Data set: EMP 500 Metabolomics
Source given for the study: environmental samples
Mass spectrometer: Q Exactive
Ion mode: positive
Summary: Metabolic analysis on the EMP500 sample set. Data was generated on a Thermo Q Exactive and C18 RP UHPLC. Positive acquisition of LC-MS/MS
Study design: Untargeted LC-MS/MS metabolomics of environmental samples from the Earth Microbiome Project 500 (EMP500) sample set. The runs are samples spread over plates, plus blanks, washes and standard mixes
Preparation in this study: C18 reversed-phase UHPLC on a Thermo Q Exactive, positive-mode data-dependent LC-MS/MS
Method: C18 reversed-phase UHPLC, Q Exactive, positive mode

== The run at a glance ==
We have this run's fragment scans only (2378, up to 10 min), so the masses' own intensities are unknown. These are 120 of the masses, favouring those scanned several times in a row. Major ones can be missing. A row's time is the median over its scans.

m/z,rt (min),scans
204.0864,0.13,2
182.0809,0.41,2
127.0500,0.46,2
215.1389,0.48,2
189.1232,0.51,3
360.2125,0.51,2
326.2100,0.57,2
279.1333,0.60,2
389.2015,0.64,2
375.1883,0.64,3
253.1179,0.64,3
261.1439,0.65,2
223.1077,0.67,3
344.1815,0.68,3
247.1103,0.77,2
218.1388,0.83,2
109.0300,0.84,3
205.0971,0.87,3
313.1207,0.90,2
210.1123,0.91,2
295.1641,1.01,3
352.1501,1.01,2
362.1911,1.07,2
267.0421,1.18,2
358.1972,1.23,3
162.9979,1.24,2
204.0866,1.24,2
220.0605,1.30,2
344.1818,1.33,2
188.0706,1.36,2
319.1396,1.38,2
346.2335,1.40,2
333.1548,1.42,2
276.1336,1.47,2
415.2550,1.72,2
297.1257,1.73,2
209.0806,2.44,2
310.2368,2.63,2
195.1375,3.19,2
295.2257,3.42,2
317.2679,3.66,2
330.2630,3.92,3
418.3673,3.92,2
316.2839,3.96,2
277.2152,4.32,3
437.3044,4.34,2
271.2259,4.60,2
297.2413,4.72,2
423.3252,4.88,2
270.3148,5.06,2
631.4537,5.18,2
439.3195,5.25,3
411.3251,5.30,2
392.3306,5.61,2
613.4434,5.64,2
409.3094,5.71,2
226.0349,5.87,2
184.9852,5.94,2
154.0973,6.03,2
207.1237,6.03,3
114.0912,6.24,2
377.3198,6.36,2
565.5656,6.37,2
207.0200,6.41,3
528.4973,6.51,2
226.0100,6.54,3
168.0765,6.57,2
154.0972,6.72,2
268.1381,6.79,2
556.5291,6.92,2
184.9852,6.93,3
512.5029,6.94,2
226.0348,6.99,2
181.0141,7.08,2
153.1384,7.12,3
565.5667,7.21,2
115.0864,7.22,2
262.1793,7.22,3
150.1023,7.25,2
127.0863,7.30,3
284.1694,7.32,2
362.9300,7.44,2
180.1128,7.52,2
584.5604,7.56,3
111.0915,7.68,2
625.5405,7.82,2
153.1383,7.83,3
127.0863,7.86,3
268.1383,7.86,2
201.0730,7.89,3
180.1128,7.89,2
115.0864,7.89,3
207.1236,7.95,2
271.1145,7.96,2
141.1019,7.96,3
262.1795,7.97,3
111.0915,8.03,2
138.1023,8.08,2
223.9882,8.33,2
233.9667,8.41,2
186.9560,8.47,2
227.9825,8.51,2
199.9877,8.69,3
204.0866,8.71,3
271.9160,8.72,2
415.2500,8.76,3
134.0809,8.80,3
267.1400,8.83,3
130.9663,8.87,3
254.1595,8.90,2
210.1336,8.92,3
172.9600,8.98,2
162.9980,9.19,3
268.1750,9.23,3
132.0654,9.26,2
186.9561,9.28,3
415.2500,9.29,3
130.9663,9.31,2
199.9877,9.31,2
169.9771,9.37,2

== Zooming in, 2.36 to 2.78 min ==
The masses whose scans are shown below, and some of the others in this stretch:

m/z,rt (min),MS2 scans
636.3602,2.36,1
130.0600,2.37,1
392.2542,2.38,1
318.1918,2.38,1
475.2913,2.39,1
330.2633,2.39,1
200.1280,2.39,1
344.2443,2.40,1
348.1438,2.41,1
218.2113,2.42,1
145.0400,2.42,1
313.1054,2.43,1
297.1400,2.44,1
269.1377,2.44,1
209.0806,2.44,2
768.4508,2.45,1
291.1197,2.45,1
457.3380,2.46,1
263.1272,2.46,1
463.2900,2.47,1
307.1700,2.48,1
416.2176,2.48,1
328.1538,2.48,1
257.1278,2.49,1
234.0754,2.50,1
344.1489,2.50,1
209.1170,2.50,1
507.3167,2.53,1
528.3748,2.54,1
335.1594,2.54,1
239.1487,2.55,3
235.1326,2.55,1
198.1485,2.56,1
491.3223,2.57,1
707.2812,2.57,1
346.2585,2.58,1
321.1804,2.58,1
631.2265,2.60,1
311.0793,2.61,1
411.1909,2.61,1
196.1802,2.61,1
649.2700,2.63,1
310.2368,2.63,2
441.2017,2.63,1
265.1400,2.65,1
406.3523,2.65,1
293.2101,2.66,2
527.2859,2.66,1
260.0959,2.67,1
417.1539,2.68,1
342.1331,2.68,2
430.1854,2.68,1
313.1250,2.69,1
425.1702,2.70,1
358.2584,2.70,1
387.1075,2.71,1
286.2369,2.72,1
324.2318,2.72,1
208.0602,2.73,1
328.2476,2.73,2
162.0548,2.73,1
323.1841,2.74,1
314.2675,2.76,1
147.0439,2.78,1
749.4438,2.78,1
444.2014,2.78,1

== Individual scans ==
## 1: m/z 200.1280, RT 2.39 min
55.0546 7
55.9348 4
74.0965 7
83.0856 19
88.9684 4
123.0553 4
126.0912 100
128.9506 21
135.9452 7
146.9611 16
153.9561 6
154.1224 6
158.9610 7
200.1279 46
Composition C10H18NO3+; not identified further. Confidence 0.97.
Peak formulas, by exact mass:
m/z 55.0546 C4H7+ loss of C6H11NO3
m/z 74.0965 C4H12N+ loss of C6H6O3
m/z 83.0856 C6H11+ loss of C4H7NO3
m/z 126.0912 C7H12NO+ loss of C3H6O2
m/z 154.1224 C9H16NO+ loss of CH2O2
m/z 200.1279 precursor

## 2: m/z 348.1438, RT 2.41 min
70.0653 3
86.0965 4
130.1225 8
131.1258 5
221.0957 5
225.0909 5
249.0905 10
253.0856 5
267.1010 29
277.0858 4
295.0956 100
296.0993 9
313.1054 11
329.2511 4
C18H22NO6+; most likely C18H18O6 as [M+NH4]+. No structure assigned. Confidence 0.96.
Peak formulas, by exact mass:
m/z 221.0957 C16H13O+
m/z 225.0909 C15H13O2+ loss of C3H9NO4
m/z 249.0905 C17H13O2+
m/z 253.0856 C16H13O3+
m/z 267.1010 C17H15O3+
m/z 295.0956 C18H15O4+ loss of 2 H2O + NH3
m/z 313.1054 C18H17O5+ loss of H2O + NH3
Candidates for C18H18O6 [M+NH4]+, with the chance of each:
0.09 O=C(O)CCc1ccc(O)c(-c2cc(CCC(=O)O)ccc2O)c1
0.04 2,2-bis(3-hydroxyphenyl)hexanedioic acid, O=C(O)CCCC(C(=O)O)(c1cccc(O)c1)c1cccc(O)c1
0.03 O=C(O)CCc1cccc(O)c1-c1c(O)cccc1CCC(=O)O (in silico)
0.84 not listed

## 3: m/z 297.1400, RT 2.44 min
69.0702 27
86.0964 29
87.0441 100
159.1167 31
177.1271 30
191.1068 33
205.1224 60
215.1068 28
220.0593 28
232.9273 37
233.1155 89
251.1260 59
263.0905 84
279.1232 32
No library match. Formula: undetermined. Small ions: 159.1167 C12H15+, 87.0441 C4H7O2+, 86.0964 C5H12N+, 69.0702 C5H9+.

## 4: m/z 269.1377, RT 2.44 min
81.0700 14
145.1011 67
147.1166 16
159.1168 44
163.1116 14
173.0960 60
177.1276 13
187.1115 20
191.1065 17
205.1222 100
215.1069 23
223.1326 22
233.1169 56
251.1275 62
C14H21O5+; most likely C14H20O5 as [M+H]+. No structure assigned. Confidence 0.92.
Peak formulas, by exact mass:
m/z 81.0700 C6H9+ loss of C8H12O5
m/z 145.1011 C11H13+ loss of C3H8O5
m/z 147.1166 C11H15+ loss of C3H6O5
m/z 159.1168 C12H15+ loss of C2H6O5
m/z 163.1116 C11H15O+ loss of C3H6O4
m/z 173.0960 C12H13O+
m/z 177.1276 C12H17O+ loss of C2H4O4
m/z 187.1115 C13H15O+
m/z 191.1065 C12H15O2+ loss of C2H6O3
m/z 205.1222 C13H17O2+ loss of CH2O2 + H2O
m/z 215.1069 C14H15O2+ loss of 3 H2O
m/z 223.1326 C13H19O3+ loss of CH2O2
m/z 233.1169 C14H17O3+ loss of 2 H2O
m/z 251.1275 C14H19O4+ loss of H2O
Candidates for C14H20O5 [M+H]+, with the chance of each:
0.40 CC1CCC2CC(=O)OC3OC4(C)CCC1C23OO4
0.19 CC(=O)C1CCC(C)C2CCC3(C)OOC12C(=O)O3
0.06 Harzianoic acid A, CC(=O)C1CC(C(=O)O)C1(C)CCC=C(C)C(=O)O
0.06 CC1C(=O)OC2OC3(C)CCC4CCCC1C42OO3
0.29 not listed

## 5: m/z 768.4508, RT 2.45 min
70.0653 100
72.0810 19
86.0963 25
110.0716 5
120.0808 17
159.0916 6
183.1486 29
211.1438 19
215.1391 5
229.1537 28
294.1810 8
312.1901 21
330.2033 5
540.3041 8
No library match. Formula: undetermined. Small ions: 159.0916 C10H11N2+, 120.0808 C8H10N+, 86.0963 C5H12N+, 72.0810 C4H10N+, 70.0653 C4H8N+.

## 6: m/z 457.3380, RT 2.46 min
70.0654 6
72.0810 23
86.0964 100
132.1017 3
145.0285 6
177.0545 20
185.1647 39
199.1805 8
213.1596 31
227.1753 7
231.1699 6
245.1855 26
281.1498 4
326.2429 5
C23H45N4O5+; most likely C23H44N4O5 as [M+H]+. No structure assigned. Confidence 0.98.
Peak formulas, by exact mass:
m/z 70.0654 C4H8N+
m/z 72.0810 C4H10N+
m/z 86.0964 C5H12N+
m/z 145.0285 C9H5O2+
m/z 177.0545 C10H9O3+
m/z 185.1647 C10H21N2O+
m/z 199.1805 C11H23N2O+
m/z 213.1596 C11H21N2O2+
m/z 227.1753 C12H23N2O2+
m/z 231.1699 C11H23N2O3+
m/z 245.1855 C12H25N2O3+
m/z 326.2429 C17H32N3O3+ loss of C6H13NO2

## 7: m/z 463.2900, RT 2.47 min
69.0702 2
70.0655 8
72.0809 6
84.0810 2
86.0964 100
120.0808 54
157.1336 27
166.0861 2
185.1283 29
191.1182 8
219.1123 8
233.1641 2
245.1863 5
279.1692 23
C24H39N4O5+; most likely C24H38N4O5 as [M+H]+. No structure assigned. Confidence 0.99.
Peak formulas, by exact mass:
m/z 70.0655 C4H8N+
m/z 72.0809 C4H10N+
m/z 86.0964 C5H12N+
m/z 120.0808 C8H10N+
m/z 157.1336 C8H17N2O+
m/z 185.1283 C9H17N2O2+
m/z 191.1182 C11H15N2O+
m/z 219.1123 C12H15N2O2+
m/z 245.1863 C12H25N2O3+
m/z 279.1692 C15H23N2O3+ loss of C9H16N2O2

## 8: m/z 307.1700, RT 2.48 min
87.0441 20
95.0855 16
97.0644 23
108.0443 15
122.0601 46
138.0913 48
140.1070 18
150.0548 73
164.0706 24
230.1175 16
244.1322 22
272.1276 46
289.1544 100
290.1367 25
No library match. Formula: undetermined. Small ions: 95.0855 C7H11+, 87.0441 C4H7O2+.

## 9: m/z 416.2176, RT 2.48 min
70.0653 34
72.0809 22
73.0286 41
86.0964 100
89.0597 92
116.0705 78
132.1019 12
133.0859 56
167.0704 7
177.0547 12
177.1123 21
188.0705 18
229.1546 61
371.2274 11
Ion formula probably C22H30N3O5+. Another ion of the same compound would help confirm this. Confidence 0.66.
Peak formulas, by exact mass:
m/z 70.0653 C4H8N+
m/z 72.0809 C4H10N+
m/z 73.0286 C3H5O2+
m/z 86.0964 C5H12N+
m/z 116.0705 C5H10NO2+
m/z 132.1019 C6H14NO2+
m/z 167.0704 C9H11O3+
m/z 177.0547 C10H9O3+
m/z 188.0705 C11H10NO2+
m/z 229.1546 C11H21N2O3+ loss of C11H9NO2

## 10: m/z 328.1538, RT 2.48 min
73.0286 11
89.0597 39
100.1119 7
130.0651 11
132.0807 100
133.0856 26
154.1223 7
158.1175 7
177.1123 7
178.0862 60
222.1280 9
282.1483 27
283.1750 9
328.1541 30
C19H22NO4+; most likely C19H21NO4 as [M+H]+. No structure assigned. Confidence 0.97.
Peak formulas, by exact mass:
m/z 73.0286 C3H5O2+
m/z 100.1119 C6H14N+
m/z 130.0651 C9H8N+ loss of C10H14O4
m/z 132.0807 C9H10N+ loss of C10H12O4
m/z 154.1223 C9H16NO+ loss of C10H6O3
m/z 158.1175 C8H16NO2+ loss of C11H6O2
m/z 178.0862 C10H12NO2+ loss of C9H10O2
m/z 222.1280 C16H16N+ loss of C3H6O4
m/z 282.1483 C18H20NO2+ loss of CH2O2
m/z 328.1541 precursor
Candidates for C19H21NO4 [M+H]+, with the chance of each:
0.19 COC(=O)C(CNC(Cc1ccccc1)C(=O)O)c1ccccc1 (in silico)
0.81 not listed

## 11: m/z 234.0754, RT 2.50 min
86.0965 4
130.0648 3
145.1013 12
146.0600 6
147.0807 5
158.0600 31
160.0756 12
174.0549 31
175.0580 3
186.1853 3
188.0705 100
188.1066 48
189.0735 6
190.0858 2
Composition C12H12NO4+; not identified further. Confidence 0.98.
Peak formulas, by exact mass:
m/z 146.0600 C9H8NO+ loss of C3H4O3
m/z 147.0807 C10H11O+ loss of C2HNO3
m/z 158.0600 C10H8NO+ loss of C2H4O3
m/z 160.0756 C10H10NO+ loss of C2H2O3
m/z 174.0549 C10H8NO2+ loss of C2H4O2
m/z 188.0705 C11H10NO2+ loss of CH2O2

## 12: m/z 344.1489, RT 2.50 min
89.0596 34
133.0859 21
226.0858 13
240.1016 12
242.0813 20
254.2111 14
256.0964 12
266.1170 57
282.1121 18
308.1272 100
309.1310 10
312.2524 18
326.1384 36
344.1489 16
C19H22NO5+; most likely C19H21NO5 as [M+H]+. No structure assigned. Confidence 0.97.
Peak formulas, by exact mass:
m/z 226.0858 C14H12NO2+ loss of C5H10O3
m/z 240.1016 C15H14NO2+ loss of C4H8O3
m/z 242.0813 C14H12NO3+ loss of C5H10O2
m/z 256.0964 C15H14NO3+ loss of C4H8O2
m/z 266.1170 C17H16NO2+ loss of C2H6O3
m/z 282.1121 C17H16NO3+ loss of C2H6O2
m/z 308.1272 C19H18NO3+ loss of 2 H2O
m/z 326.1384 C19H20NO4+ loss of H2O
m/z 344.1489 precursor
Candidates for C19H21NO5 [M+H]+, with the chance of each:
0.24 Citridone B, CC(O)C1(C)OC(O)C2(C)c3c(ncc(-c4ccccc4)c3O)OC12
0.76 not listed

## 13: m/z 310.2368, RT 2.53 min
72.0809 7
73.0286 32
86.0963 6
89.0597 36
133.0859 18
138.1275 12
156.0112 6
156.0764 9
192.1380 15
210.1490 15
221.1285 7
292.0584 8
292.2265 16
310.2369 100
Composition C18H32NO3+; not identified further. Confidence 0.96.
Peak formulas, by exact mass:
m/z 72.0809 C4H10N+
m/z 73.0286 C3H5O2+
m/z 86.0963 C5H12N+
m/z 138.1275 C9H16N+ loss of C9H16O3
m/z 192.1380 C12H18NO+ loss of C6H14O2
m/z 210.1490 C12H20NO2+ loss of C6H12O
m/z 292.2265 C18H30NO2+ loss of H2O
m/z 310.2369 precursor

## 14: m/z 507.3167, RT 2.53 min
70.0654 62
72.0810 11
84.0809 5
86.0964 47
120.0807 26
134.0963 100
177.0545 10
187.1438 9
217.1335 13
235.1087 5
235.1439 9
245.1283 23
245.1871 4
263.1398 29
C26H43N4O6+; most likely C26H42N4O6 as [M+H]+. No structure assigned. Confidence 0.79.
Peak formulas, by exact mass:
m/z 70.0654 C4H8N+
m/z 72.0810 C4H10N+
m/z 84.0809 C5H10N+
m/z 86.0964 C5H12N+
m/z 120.0807 C8H10N+
m/z 134.0963 C9H12N+
m/z 177.0545 C10H9O3+
m/z 187.1438 C9H19N2O2+
m/z 217.1335 C13H17N2O+
m/z 235.1087 C12H15N2O3+
m/z 235.1439 C13H19N2O2+
m/z 245.1283 C14H17N2O2+
m/z 245.1871 C12H25N2O3+
m/z 263.1398 C14H19N2O3+

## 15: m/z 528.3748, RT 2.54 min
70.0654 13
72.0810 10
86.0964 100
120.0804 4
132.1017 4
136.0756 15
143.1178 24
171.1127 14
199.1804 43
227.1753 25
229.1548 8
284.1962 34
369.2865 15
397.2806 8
[M+H]+ of C26H49N5O6; a weak lead is CC(C)CC(N)C(=O)NC(C(=O)NC(C)C(=O)NC(CC(C)C)C(=O)NC(CC(C)C)C(=O)O)C(C)C or something close to it. Confidence 0.50.
Peak formulas, by exact mass:
m/z 70.0654 C4H8N+
m/z 72.0810 C4H10N+
m/z 86.0964 C5H12N+
m/z 136.0756 C8H10NO+
m/z 143.1178 C7H15N2O+
m/z 171.1127 C8H15N2O2+
m/z 199.1804 C11H23N2O+
m/z 227.1753 C12H23N2O2+
m/z 229.1548 C11H21N2O3+
m/z 284.1962 C14H26N3O3+
m/z 369.2865 C19H37N4O3+ loss of C7H13NO3
m/z 397.2806 C20H37N4O4+ loss of C6H13NO2

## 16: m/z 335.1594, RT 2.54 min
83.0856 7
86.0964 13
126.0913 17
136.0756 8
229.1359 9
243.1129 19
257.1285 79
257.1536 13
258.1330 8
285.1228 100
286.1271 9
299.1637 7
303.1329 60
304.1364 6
Ion formula probably C17H23N2O5+. Confidence 0.67.
Peak formulas, by exact mass:
m/z 83.0856 C6H11+
m/z 86.0964 C5H12N+
m/z 126.0913 C7H12NO+
m/z 136.0756 C8H10NO+ loss of C9H13NO4
m/z 243.1129 C14H15N2O2+ loss of C3H8O3
m/z 257.1285 C15H17N2O2+ loss of C2H6O3
m/z 285.1228 C16H17N2O3+
m/z 303.1329 C16H19N2O4+ loss of CH4O

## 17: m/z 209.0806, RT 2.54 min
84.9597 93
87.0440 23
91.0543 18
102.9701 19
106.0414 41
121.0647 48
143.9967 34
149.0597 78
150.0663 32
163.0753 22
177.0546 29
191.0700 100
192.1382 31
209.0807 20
Composition C11H13O4+; not identified further. Confidence 1.00.
Peak formulas, by exact mass:
m/z 87.0440 C4H7O2+ loss of C7H6O2
m/z 91.0543 C7H7+ loss of C4H6O4
m/z 106.0414 C7H6O+•
m/z 121.0647 C8H9O+ loss of C3H4O3
m/z 149.0597 C9H9O2+ loss of C2H4O2
m/z 163.0753 C10H11O2+ loss of CH2O2
m/z 177.0546 C10H9O3+ loss of CH4O
m/z 191.0700 C11H11O3+ loss of H2O
m/z 209.0807 precursor

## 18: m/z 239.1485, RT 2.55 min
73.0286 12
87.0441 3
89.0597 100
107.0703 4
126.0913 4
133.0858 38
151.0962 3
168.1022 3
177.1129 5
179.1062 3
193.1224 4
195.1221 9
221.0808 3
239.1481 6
Composition C10H23O6+; not identified further. Confidence 1.00. Class: Organooxygen compounds.
Peak formulas, by exact mass:
m/z 73.0286 C3H5O2+
m/z 89.0597 C4H9O2+ loss of C6H14O4
m/z 133.0858 C6H13O3+ loss of C4H10O3
m/z 177.1129 C8H17O4+ loss of C2H6O2
m/z 195.1221 C8H19O5+ loss of C2H4O
m/z 239.1481 precursor

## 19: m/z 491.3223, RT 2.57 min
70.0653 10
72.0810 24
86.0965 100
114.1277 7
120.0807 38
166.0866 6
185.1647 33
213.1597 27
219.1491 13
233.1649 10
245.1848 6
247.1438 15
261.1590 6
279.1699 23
C26H43N4O5+; most likely C26H42N4O5 as [M+H]+. No structure assigned. Confidence 0.98. Class: Polypeptides.
Peak formulas, by exact mass:
m/z 70.0653 C4H8N+
m/z 72.0810 C4H10N+
m/z 86.0965 C5H12N+
m/z 114.1277 C7H16N+
m/z 120.0807 C8H10N+
m/z 166.0866 C9H12NO2+
m/z 185.1647 C10H21N2O+
m/z 213.1597 C11H21N2O2+
m/z 219.1491 C13H19N2O+
m/z 233.1649 C14H21N2O+
m/z 245.1848 C12H25N2O3+
m/z 247.1438 C14H19N2O2+
m/z 261.1590 C15H21N2O2+
m/z 279.1699 C15H23N2O3+

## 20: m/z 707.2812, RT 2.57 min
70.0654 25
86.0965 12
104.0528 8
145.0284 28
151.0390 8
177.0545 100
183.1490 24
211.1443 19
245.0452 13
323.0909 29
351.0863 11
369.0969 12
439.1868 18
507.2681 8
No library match. Formula: undetermined. Small ions: 86.0965 C5H12N+, 70.0654 C4H8N+.

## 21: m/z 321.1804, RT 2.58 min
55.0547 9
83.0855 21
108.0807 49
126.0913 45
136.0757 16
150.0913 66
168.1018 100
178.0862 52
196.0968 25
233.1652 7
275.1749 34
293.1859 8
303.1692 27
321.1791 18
C17H25N2O4+; most likely C17H24N2O4 as [M+H]+. No structure assigned. Confidence 0.92.
Peak formulas, by exact mass:
m/z 55.0547 C4H7+
m/z 83.0855 C6H11+
m/z 108.0807 C7H10N+
m/z 126.0913 C7H12NO+ loss of C10H13NO3
m/z 136.0757 C8H10NO+ loss of C9H15NO3
m/z 150.0913 C9H12NO+ loss of C8H13NO3
m/z 168.1018 C9H14NO2+ loss of C8H11NO2
m/z 178.0862 C10H12NO2+ loss of C7H13NO2
m/z 196.0968 C10H14NO3+ loss of C7H11NO
m/z 233.1652 C14H21N2O+ loss of C3H4O3
m/z 275.1749 C16H23N2O2+ loss of CH2O2
m/z 293.1859 C16H25N2O3+ loss of CO
m/z 303.1692 C17H23N2O3+ loss of H2O
m/z 321.1791 precursor

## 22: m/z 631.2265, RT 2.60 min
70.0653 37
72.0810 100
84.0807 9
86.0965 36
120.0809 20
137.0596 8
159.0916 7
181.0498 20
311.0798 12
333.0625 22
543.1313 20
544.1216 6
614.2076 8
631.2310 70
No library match. Formula: undetermined. Small ions: 159.0916 C10H11N2+, 120.0809 C8H10N+, 86.0965 C5H12N+, 84.0807 C5H10N+, 72.0810 C4H10N+, 70.0653 C4H8N+.

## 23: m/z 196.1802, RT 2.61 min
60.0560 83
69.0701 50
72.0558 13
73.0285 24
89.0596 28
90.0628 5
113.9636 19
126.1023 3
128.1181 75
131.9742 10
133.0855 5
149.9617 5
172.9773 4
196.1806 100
C11H22N3+; most likely C11H21N3 as [M+H]+. No structure assigned. Confidence 0.91. Class: Organonitrogen compounds.
Peak formulas, by exact mass:
m/z 69.0701 C5H9+ loss of C6H13N3
m/z 128.1181 C6H14N3+ loss of C5H8
m/z 196.1806 precursor
Candidates for C11H21N3 [M+H]+, with the chance of each:
0.21 Pterogynidine, CC(C)=CCNC(=N)NCC=C(C)C
0.12 pterogynine, CC(C)=CCN(CC=C(C)C)C(=N)N
0.67 not listed

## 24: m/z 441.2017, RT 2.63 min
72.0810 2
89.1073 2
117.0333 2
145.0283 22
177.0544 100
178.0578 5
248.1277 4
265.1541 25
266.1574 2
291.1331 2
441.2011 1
[M+H]+ of Diferuloyl putrescine (C24H28N2O6); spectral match. COc1cc(C=CC(=O)NCCCCNC(=O)C=Cc2ccc(O)c(OC)c2)ccc1O. Belongs to Phenols.
Peak formulas, by exact mass:
m/z 117.0333 C8H5O+
m/z 145.0283 C9H5O2+
m/z 177.0544 C10H9O3+ feruloyl acylium
m/z 248.1277 C14H18NO3+ (piece *CCCCNC(=O)C=Cc1ccc(O)c(OC)c1)
m/z 265.1541 C14H21N2O3+ (piece *NCCCCNC(=O)C=Cc1ccc(O)c(OC)c1)
m/z 291.1331 C15H19N2O4+ (piece *C(=O)NCCCCNC(=O)C=Cc1ccc(O)c(OC)c1)
m/z 441.2011 precursor

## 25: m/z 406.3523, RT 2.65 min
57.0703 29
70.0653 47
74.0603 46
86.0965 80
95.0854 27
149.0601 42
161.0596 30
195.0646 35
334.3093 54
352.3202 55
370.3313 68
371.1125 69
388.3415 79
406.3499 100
C22H48NO5+; most likely C22H47NO5 as [M+H]+. No structure assigned. Confidence 0.76.
Peak formulas, by exact mass:
m/z 57.0703 C4H9+
m/z 70.0653 C4H8N+
m/z 74.0603 C3H8NO+
m/z 86.0965 C5H12N+
m/z 95.0854 C7H11+
m/z 334.3093 C22H40NO+
m/z 352.3202 C22H42NO2+ loss of 3 H2O
m/z 370.3313 C22H44NO3+ loss of 2 H2O
m/z 388.3415 C22H46NO4+ loss of H2O
m/z 406.3499 precursor
Candidates for C22H47NO5 [M+H]+, with the chance of each:
0.43 2-amino-12,16-dimethylicosane-3,5,10,14,15-pentol, CCCCC(C)C(O)C(O)CC(C)CC(O)CCCCC(O)CC(O)C(C)N
0.07 1-amino-12,16-dimethylicosane-3,5,10,14,15-pentol, CCCCC(C)C(O)C(O)CC(C)CC(O)CCCCC(O)CC(O)CCN
0.04 2-amino-12,16-dimethylicosane-3,4,10,14,15-pentol, CCCCC(C)C(O)C(O)CC(C)CC(O)CCCCCC(O)C(O)C(C)N
0.46 not listed

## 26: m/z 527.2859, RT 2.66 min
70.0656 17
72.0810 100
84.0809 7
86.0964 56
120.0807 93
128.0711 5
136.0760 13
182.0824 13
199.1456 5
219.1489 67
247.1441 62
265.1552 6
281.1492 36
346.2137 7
[M+H]+ of C28H38N4O6; a weak lead is Val-Phe-Val-Tyr, CC(C)C(N)C(=O)NC(Cc1ccccc1)C(=O)NC(C(=O)NC(Cc1ccc(O)cc1)C(=O)O)C(C)C or something close to it. Confidence 0.52.
Peak formulas, by exact mass:
m/z 70.0656 C4H8N+
m/z 72.0810 C4H10N+
m/z 84.0809 C5H10N+
m/z 86.0964 C5H12N+
m/z 120.0807 C8H10N+
m/z 128.0711 C6H10NO2+
m/z 136.0760 C8H10NO+
m/z 219.1489 C13H19N2O+
m/z 247.1441 C14H19N2O2+
m/z 265.1552 C14H21N2O3+
m/z 281.1492 C14H21N2O4+

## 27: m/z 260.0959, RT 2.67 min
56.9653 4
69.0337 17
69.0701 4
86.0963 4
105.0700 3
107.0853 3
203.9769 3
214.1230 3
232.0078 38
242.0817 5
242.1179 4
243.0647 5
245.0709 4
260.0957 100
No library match. Formula: undetermined. Small ions: 107.0853 C8H11+, 105.0700 C8H9+, 86.0963 C5H12N+, 69.0701 C5H9+, 69.0337 C4H5O+.

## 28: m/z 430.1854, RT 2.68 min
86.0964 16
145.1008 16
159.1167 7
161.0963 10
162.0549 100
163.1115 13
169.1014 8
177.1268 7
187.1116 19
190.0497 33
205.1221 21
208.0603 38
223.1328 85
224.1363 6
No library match. Formula candidates: C23H28NO7+, score 0.70. If C23H28NO7+: fragments: 223.1328 C13H19O3+, 208.0603 C10H10NO4+, 205.1221 C13H17O2+, 190.0497 C10H8NO3+, 187.1116 C13H15O+, 177.1268 C12H17O+, 169.1014 C13H13+, 163.1115 C11H15O+, 162.0549 C9H8NO2+, 161.0963 C11H13O+, 159.1167 C12H15+, 145.1008 C11H13+, 86.0964 C5H12N+.

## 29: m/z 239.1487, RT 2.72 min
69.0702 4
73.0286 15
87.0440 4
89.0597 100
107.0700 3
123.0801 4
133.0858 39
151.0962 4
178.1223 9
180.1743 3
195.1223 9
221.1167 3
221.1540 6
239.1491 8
Composition C10H23O6+; not identified further. Confidence 1.00. Class: Organooxygen compounds. Possibly formed in the source.
Peak formulas, by exact mass:
m/z 69.0702 C5H9+
m/z 73.0286 C3H5O2+
m/z 87.0440 C4H7O2+
m/z 89.0597 C4H9O2+ loss of C6H14O4
m/z 133.0858 C6H13O3+ loss of C4H10O3
m/z 195.1223 C8H19O5+ loss of C2H4O
m/z 239.1491 precursor

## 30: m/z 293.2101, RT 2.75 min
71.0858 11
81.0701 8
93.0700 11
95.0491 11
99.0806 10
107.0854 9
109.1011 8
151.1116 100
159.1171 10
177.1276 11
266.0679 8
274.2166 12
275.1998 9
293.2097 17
Composition C18H29O3+; not identified further. Confidence 1.00.
Peak formulas, by exact mass:
m/z 71.0858 C5H11+
m/z 81.0701 C6H9+
m/z 93.0700 C7H9+
m/z 95.0491 C6H7O+ loss of C12H22O2
m/z 99.0806 C6H11O+ loss of C12H18O2
m/z 107.0854 C8H11+ loss of C10H18O3
m/z 109.1011 C8H13+ loss of C10H16O3
m/z 151.1116 C10H15O+ loss of C8H14O2
m/z 159.1171 C12H15+ loss of C6H14O3
m/z 177.1276 C12H17O+ loss of C6H12O2
m/z 275.1998 C18H27O2+ loss of H2O
m/z 293.2097 precursor

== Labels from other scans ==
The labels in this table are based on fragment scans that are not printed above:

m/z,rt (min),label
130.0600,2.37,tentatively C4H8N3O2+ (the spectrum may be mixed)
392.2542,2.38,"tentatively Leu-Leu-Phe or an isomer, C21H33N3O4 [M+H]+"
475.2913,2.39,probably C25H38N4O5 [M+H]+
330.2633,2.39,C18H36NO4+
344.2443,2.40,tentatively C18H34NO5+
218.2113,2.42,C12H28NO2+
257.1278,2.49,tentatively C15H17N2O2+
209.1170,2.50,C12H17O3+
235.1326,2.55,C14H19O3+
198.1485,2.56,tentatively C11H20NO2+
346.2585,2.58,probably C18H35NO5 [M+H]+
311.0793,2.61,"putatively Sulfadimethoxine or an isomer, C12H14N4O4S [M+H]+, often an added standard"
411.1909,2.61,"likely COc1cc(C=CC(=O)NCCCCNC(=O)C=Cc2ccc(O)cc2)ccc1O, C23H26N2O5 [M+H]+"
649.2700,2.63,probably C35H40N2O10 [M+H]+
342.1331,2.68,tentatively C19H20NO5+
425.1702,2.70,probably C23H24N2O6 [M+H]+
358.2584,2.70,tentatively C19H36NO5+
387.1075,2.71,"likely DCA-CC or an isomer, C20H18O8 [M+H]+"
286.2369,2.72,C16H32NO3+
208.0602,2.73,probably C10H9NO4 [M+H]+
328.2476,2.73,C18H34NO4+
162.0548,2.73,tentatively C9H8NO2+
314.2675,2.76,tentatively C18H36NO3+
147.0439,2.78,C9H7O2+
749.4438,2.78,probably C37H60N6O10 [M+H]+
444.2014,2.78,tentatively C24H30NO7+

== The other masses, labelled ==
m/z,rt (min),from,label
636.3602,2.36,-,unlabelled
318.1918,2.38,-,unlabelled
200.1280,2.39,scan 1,C10H18NO3+
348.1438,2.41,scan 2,probably C18H18O6 [M+NH4]+
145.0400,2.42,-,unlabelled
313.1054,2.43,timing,probably [M+H-H2O]+ of the molecule that gives 348.1438 (C18H18O6)
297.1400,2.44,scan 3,unlabelled
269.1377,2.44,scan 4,probably C14H20O5 [M+H]+
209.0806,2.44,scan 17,C11H13O4+
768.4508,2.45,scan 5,unlabelled
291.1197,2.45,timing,probably [M+Na]+ of the molecule that gives 269.1377 (C14H20O5)
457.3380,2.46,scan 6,probably C23H44N4O5 [M+H]+
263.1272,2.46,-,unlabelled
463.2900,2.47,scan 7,probably C24H38N4O5 [M+H]+
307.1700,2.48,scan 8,unlabelled
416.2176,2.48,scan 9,tentatively C22H30N3O5+
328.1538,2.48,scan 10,probably C19H21NO4 [M+H]+
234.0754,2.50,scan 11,C12H12NO4+
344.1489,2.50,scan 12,probably C19H21NO5 [M+H]+
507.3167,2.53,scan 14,probably C26H42N4O6 [M+H]+
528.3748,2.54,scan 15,"tentatively CC(C)CC(N)C(=O)NC(C(=O)NC(C)C(=O)NC(CC(C)C)C(=O)NC(CC(C)C)C(=O)O)C(C)C or an isomer, C26H49N5O6 [M+H]+"
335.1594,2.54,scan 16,tentatively C17H23N2O5+
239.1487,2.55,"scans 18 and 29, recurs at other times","C10H23O6+ (perhaps background, or a peak's tail)"
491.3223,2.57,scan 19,probably C26H42N4O5 [M+H]+
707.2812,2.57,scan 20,unlabelled
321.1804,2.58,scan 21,probably C17H24N2O4 [M+H]+
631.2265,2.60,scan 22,unlabelled
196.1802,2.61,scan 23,probably C11H21N3 [M+H]+
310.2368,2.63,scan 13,C18H32NO3+
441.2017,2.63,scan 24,"putatively Diferuloyl putrescine, C24H28N2O6 [M+H]+"
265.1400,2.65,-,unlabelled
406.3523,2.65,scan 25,probably C22H47NO5 [M+H]+
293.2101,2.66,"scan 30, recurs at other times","C18H29O3+ (perhaps background, or a peak's tail)"
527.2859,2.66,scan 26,"tentatively Val-Phe-Val-Tyr or an isomer, C28H38N4O6 [M+H]+"
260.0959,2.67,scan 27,unlabelled
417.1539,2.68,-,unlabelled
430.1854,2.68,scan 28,unlabelled
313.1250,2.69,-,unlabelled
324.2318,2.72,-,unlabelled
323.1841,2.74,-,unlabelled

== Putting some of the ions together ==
- At 2.41 min, 2 masses probably come from one molecule, C18H18O6: 348.1438 [M+NH4]+ and 313.1054 [M+H-H2O]+.
- At 2.44 min, 2 masses probably come from one molecule, C14H20O5: 269.1377 [M+H]+ and 291.1197 [M+Na]+.